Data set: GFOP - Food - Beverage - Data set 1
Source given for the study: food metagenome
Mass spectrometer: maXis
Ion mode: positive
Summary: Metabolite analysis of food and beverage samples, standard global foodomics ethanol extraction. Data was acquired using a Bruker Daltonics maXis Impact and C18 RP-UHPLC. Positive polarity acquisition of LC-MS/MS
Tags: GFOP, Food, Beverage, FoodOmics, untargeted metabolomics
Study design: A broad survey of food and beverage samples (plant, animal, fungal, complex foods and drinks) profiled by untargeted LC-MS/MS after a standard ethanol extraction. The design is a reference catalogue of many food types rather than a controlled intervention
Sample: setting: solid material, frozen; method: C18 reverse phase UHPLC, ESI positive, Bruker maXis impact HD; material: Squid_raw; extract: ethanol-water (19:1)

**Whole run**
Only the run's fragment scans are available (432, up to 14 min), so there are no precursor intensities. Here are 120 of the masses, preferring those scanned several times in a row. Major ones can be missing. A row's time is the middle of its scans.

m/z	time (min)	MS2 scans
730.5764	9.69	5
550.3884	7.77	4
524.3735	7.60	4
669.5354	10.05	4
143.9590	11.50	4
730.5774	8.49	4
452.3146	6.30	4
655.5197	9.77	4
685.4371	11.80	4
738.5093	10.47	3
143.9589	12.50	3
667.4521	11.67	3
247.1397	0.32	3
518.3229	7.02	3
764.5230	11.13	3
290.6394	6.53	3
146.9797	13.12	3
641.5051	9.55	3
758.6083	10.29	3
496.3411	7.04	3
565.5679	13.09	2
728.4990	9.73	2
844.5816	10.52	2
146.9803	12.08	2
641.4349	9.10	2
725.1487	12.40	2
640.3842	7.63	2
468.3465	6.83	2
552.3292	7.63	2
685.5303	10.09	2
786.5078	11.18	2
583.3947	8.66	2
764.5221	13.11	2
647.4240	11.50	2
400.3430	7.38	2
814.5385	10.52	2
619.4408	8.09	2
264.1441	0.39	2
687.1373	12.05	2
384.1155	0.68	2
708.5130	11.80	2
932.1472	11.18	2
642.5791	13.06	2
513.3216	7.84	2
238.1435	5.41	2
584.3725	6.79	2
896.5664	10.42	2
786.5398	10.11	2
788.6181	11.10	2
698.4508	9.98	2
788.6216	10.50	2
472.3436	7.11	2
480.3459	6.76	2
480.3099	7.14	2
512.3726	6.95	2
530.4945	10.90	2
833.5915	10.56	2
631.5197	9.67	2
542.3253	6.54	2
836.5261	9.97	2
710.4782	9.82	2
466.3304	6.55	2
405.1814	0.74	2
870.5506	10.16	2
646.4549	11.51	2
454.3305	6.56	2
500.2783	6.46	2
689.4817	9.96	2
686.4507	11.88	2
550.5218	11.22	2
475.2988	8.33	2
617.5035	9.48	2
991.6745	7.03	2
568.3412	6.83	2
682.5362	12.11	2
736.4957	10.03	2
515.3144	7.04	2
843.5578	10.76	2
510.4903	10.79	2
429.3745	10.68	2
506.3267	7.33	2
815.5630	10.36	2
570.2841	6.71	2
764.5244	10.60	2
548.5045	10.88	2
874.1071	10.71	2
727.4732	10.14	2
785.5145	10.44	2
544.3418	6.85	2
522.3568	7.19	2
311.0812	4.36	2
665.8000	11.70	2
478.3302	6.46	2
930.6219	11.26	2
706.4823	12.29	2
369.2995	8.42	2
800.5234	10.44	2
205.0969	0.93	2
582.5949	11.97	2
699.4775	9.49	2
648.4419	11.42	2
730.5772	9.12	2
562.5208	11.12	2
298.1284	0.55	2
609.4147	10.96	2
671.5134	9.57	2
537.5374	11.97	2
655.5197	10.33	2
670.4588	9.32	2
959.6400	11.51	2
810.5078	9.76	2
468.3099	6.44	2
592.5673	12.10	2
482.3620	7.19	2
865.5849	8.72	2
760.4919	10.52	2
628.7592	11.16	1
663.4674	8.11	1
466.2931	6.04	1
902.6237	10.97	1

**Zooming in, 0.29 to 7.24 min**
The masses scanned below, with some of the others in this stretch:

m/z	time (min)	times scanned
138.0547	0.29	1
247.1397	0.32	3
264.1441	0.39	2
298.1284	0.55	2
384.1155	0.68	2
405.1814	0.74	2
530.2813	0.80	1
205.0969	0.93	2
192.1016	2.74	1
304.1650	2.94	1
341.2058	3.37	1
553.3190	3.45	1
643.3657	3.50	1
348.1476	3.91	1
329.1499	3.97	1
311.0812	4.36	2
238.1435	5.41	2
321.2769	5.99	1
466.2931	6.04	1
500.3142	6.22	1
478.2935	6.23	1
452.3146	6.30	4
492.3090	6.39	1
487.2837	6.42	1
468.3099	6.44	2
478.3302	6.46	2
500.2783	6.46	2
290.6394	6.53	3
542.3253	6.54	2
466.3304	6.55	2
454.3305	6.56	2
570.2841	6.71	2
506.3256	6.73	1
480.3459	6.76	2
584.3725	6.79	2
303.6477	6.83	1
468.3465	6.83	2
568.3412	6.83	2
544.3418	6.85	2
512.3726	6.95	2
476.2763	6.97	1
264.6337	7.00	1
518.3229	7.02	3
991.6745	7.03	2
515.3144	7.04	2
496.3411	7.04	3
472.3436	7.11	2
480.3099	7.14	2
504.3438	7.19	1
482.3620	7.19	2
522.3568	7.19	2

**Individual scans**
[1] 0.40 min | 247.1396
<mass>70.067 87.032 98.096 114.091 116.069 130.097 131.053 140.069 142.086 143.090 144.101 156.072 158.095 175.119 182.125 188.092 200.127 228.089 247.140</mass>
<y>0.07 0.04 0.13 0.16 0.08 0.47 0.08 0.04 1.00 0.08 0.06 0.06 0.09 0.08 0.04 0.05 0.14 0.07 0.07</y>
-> Tentatively Octopine, CC(NC(CCCNC(=N)N)C(=O)O)C(=O)O (C9H18N4O4, [M+H]+). Class: Carboxylic acids and derivatives.
Peak formulas, by exact mass:
  98.096: C6H12N+
  114.091: C6H12NO+
  130.097: C5H12N3O+
  142.086: C7H12NO2+
  175.119: C6H15N4O2+ (C3H4O2 lost)
  188.092: C8H14NO4+ (CH5N3 lost)
  247.140: C9H19N4O4+ precursor
Structure candidates for C9H18N4O4 [M+H]+, most likely first:
  Octopine, CC(NC(CCCNC(=N)N)C(=O)O)C(=O)O, p=0.66
  other, p=0.34

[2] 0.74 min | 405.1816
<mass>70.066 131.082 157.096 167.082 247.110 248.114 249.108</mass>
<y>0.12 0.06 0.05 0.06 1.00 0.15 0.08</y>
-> Small ions: 70.066 C4H8N+. Formula candidates: C16H29N4O6S+ 0.09. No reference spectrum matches.

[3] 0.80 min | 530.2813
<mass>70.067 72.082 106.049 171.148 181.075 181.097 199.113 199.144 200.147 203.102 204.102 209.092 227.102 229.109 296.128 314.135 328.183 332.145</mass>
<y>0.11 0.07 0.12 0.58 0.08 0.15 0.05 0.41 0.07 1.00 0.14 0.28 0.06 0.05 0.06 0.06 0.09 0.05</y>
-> Small ions: 106.049 C3H8NO3+, 72.082 C4H10N+. No confident formula. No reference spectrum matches.

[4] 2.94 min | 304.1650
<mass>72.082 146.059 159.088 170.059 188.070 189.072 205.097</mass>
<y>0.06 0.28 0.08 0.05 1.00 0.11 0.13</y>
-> Tentatively Val-trp, CC(C)C(N)C(=O)NC(Cc1c[nH]c2ccccc12)C(=O)O or a related isomer (C16H21N3O3, [M+H]+). Class: Carboxylic acids and derivatives.
Peak formulas, by exact mass:
  146.059: C9H8NO+
  170.059: C11H8NO+
  188.070: C11H10NO2+
  205.097: C11H13N2O2+ (C5H9NO lost)

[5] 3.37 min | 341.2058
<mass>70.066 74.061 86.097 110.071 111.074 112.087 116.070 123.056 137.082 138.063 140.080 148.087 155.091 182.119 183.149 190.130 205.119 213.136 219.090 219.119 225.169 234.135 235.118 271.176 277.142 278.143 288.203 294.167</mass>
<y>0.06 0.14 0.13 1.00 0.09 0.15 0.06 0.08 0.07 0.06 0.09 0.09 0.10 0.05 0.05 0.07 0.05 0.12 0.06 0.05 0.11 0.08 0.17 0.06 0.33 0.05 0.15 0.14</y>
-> Small ions: 86.097 C5H12N+, 74.061 C3H8NO+, 70.066 C4H8N+. No confident formula. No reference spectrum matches.

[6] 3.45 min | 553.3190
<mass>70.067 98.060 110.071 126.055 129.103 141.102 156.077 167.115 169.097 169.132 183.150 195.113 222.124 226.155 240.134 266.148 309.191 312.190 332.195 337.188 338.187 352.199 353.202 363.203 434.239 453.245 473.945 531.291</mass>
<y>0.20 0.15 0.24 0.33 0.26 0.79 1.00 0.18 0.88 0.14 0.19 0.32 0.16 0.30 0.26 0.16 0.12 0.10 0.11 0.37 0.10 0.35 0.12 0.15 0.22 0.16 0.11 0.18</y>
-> Small ions: 129.103 C6H13N2O+, 110.071 C5H8N3+. No confident formula. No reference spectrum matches.

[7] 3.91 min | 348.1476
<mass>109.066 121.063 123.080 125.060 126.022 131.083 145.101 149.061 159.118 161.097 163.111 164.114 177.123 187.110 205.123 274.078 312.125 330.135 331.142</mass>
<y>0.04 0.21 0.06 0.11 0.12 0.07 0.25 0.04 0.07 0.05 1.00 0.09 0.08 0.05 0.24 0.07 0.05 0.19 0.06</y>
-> Small ions: 159.118 C12H15+, 145.101 C11H13+. No confident formula. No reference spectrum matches.

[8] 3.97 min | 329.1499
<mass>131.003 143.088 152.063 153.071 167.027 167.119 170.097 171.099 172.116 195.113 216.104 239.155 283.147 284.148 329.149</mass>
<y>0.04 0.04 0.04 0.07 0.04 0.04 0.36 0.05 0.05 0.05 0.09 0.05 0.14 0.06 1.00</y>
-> Ion formula C18H21N2O4+; adduct and structure open. A better scan would help confirm this.

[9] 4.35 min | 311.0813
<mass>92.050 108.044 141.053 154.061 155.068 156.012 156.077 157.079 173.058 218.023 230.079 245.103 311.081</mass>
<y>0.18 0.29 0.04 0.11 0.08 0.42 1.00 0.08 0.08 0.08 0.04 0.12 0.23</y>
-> Likely Sulfadimethoxine, COc1cc(NS(=O)(=O)c2ccc(N)cc2)nc(OC)n1 (C12H14N4O4S, [M+H]+). Class: Benzene and substituted derivatives.
Peak formulas, by exact mass:
  92.050: C6H6N+ (*c1ccc(N)cc1)
  108.044: C6H6NO+
  154.061: C6H8N3O2+ (*Nc1cc(OC)nc(OC)n1)
  156.012: C6H6NO2S+ (*S(=O)(=O)c1ccc(N)cc1)
  156.077: C6H10N3O2+ (*Nc1cc(OC)nc(OC)n1)
  218.023: C6H8N3O4S+ (*S(=O)(=O)Nc1cc(OC)nc(OC)n1)
  245.103: C12H13N4O2+ (H2O2S lost)
  311.081: C12H15N4O4S+ precursor
Structure candidates for C12H14N4O4S [M+H]+, most likely first:
  Sulfadimethoxine, COc1cc(NS(=O)(=O)c2ccc(N)cc2)nc(OC)n1, p=0.79
  sulphamoprine, COc1cc(OC)nc(NS(=O)(=O)c2ccc(N)cc2)n1, p=0.09
  Sulfadoxine, COc1ncnc(NS(=O)(=O)c2ccc(N)cc2)c1OC, p=0.05
  other, p=0.07

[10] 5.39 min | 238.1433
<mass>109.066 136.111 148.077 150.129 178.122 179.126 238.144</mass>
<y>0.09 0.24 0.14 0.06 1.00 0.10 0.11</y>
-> Likely formula C13H19NO3 ([M+H]+, ion C13H20NO3+).
Peak formulas, by exact mass:
  136.111: C9H14N+
  148.077: C9H10NO+ (C4H10O2 lost)
  150.129: C10H16N+ (C3H4O3 lost)
  178.122: C11H16NO+ (C2H4O2 lost)
  238.144: C13H20NO3+ precursor

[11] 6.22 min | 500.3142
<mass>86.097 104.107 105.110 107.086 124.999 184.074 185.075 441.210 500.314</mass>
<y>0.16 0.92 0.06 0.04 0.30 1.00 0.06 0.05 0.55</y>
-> Ion formula C26H47NO6P+; adduct and structure open. Class: Glycerophospholipids.
Peak formulas, by exact mass:
  86.097: C5H12N+
  104.107: C5H14NO+
  107.086: C8H11+
  124.999: C2H6O4P+
  500.314: C26H47NO6P+ precursor

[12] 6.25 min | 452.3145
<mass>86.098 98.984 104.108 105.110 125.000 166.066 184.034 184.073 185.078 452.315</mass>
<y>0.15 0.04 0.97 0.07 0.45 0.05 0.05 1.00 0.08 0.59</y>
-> A weak lead: LPC O-14:1, C22H46NO6P, [M+H]+.
Peak formulas, by exact mass:
  98.984: H4O4P+
  104.108: C5H14NO+
  125.000: C2H6O4P+
  452.315: C22H47NO6P+ precursor

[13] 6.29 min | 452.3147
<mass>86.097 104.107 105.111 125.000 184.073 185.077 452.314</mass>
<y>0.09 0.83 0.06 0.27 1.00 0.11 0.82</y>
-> A weak lead: LPC O-14:1, C22H46NO6P, [M+H]+.
Peak formulas, by exact mass:
  86.097: C5H12N+
  104.107: C5H14NO+
  125.000: C2H6O4P+
  452.314: C22H47NO6P+ precursor

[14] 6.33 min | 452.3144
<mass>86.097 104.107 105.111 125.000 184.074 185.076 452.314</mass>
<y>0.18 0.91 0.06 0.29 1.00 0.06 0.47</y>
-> A weak lead: LPC O-14:1, C22H46NO6P, [M+H]+.
Peak formulas, by exact mass:
  86.097: C5H12N+
  104.107: C5H14NO+
  125.000: C2H6O4P+
  452.314: C22H47NO6P+ precursor

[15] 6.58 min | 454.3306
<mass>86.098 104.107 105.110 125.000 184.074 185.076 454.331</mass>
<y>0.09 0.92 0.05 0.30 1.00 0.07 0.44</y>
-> Probably LPC O-14:0, C22H48NO6P, as [M+H]+.
Peak formulas, by exact mass:
  104.107: C5H14NO+
  125.000: C2H6O4P+
  454.331: C22H49NO6P+ precursor

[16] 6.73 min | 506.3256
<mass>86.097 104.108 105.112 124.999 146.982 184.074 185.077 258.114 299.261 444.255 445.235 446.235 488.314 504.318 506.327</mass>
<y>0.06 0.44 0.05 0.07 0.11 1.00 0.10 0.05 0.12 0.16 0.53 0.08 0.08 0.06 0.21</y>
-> A weak lead: LPC 17:2, C25H48NO7P, [M+H]+. A better scan would help confirm this.
Peak formulas, by exact mass:
  86.097: C5H12N+
  104.108: C5H14NO+
  124.999: C2H6O4P+
  258.114: C15H16NO3+
  488.314: C25H47NO6P+ (H2O lost)
  506.327: C25H49NO7P+ precursor

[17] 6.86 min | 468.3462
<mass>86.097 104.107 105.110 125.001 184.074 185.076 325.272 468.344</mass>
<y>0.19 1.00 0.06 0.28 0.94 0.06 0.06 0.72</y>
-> A weak lead: LPC O-15:0, C23H50NO6P, [M+H]+.
Peak formulas, by exact mass:
  86.097: C5H12N+
  104.107: C5H14NO+
  125.001: C2H6O4P+
  325.272: C20H37O3+
  468.344: C23H51NO6P+ precursor

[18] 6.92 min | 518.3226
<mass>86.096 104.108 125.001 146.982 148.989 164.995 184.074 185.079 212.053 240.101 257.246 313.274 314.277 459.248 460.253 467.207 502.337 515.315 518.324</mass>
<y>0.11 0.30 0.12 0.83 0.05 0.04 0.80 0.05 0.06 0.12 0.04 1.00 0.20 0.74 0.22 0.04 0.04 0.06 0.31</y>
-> Probably LPC 16:0, C24H50NO7P, as [M+Na]+.
Peak formulas, by exact mass:
  86.096: C5H12N+
  104.108: C5H14NO+
  146.982: C2H5NaO4P+
  257.246: C16H33O2+
  313.274: C19H37O3+
  459.248: C21H41NaO7P+ (C3H9N lost)
  518.324: C24H50NNaO7P+ precursor

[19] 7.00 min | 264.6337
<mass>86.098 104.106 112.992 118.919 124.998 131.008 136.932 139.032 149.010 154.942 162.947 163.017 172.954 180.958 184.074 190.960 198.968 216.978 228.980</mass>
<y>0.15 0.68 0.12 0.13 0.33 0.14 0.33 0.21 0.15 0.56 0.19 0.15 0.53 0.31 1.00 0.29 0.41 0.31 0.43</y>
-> Reads as inorganic or metal-containing ion. A better scan would help confirm this.

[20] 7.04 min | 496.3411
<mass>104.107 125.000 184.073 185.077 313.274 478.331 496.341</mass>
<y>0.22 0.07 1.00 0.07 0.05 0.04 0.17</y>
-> Comes out with scan 18, and together they fit one molecule, C24H50NO7P, as [M+Na]+ there and [M+H]+ here. [M+H]+ of LPC 16:0, C24H50NO7P (rule-based lipid annotation). The spectrum gives chain length, not branching or attachment site.
Peak formulas, by exact mass:
  104.107: C5H14NO+
  125.000: C2H6O4P+
  313.274: C19H37O3+
  478.331: C24H49NO6P+ (H2O lost)
  496.341: C24H51NO7P+ precursor

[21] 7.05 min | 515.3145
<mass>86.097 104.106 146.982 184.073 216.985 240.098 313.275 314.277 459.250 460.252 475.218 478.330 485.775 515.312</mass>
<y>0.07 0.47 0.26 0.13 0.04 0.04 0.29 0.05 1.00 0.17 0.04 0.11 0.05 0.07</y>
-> Mass differences fit C4H8 to 459.250. Small ions: 104.106 C5H14NO+, 86.097 C5H12N+. No confident formula. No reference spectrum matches.

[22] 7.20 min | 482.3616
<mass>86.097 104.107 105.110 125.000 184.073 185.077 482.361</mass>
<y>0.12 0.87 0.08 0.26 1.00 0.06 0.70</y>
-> Probably LPC O-16:0, C24H52NO6P, as [M+H]+.
Peak formulas, by exact mass:
  86.097: C5H12N+
  104.107: C5H14NO+
  125.000: C2H6O4P+
  482.361: C24H53NO6P+ precursor

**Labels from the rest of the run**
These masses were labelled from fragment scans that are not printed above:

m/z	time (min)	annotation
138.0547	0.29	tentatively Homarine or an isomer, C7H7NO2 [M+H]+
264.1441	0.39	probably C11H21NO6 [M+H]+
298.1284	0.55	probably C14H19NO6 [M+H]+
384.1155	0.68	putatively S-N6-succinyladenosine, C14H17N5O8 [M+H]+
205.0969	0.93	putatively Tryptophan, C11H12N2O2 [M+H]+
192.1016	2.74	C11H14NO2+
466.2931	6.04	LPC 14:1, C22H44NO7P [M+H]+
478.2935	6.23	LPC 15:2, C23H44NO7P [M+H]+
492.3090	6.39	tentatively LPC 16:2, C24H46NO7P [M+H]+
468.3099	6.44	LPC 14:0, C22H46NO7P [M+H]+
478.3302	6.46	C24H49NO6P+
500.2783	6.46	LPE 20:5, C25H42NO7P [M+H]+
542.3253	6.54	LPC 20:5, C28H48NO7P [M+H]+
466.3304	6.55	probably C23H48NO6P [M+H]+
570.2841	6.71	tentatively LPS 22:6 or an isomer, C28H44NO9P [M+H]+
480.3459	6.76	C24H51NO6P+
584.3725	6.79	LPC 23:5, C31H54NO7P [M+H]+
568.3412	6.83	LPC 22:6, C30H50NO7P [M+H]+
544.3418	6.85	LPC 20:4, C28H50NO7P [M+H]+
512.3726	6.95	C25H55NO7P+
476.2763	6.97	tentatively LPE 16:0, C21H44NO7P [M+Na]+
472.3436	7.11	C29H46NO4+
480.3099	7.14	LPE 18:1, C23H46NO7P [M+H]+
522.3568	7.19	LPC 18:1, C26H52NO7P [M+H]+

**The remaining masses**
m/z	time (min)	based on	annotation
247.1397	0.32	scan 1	tentatively Octopine, C9H18N4O4 [M+H]+
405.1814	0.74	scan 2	unknown
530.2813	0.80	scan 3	unknown
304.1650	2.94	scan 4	tentatively Val-trp or an isomer, C16H21N3O3 [M+H]+
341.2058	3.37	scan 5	unknown
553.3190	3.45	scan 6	unknown
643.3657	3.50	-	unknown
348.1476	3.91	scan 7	unknown
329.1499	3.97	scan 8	probably C18H21N2O4+
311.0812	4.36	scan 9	likely Sulfadimethoxine, C12H14N4O4S [M+H]+, often an added standard
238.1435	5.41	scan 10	probably C13H19NO3 [M+H]+
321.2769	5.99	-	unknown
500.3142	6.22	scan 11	C26H47NO6P+
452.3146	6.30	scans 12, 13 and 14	tentatively LPC O-14:1, C22H46NO6P [M+H]+
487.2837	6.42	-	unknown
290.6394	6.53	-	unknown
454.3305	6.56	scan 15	likely LPC O-14:0, C22H48NO6P [M+H]+
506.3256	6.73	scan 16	tentatively LPC 17:2, C25H48NO7P [M+H]+
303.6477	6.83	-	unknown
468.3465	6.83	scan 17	tentatively LPC O-15:0, C23H50NO6P [M+H]+
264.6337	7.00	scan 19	probably an inorganic or metal-containing ion
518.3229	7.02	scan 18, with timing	probably [M+Na]+ of the molecule that gives 496.3411 (LPC 16:0)
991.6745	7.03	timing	probably [2M+H]+ of the molecule that gives 496.3411 (LPC 16:0)
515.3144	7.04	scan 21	unknown
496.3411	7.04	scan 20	LPC 16:0, C24H50NO7P [M+H]+
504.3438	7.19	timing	probably [M+Na]+ of the molecule that gives 482.3620 (likely LPC O-16:0)
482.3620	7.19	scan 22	likely LPC O-16:0, C24H52NO6P [M+H]+

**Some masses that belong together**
- At 7.04 min, 3 masses probably come from one molecule, LPC 16:0 (C24H50NO7P): 496.3411 [M+H]+, 518.3229 [M+Na]+ and 991.6745 [2M+H]+.
- At 7.19 min, 2 masses probably come from one molecule, likely LPC O-16:0 (C24H52NO6P): 482.3620 [M+H]+ and 504.3438 [M+Na]+.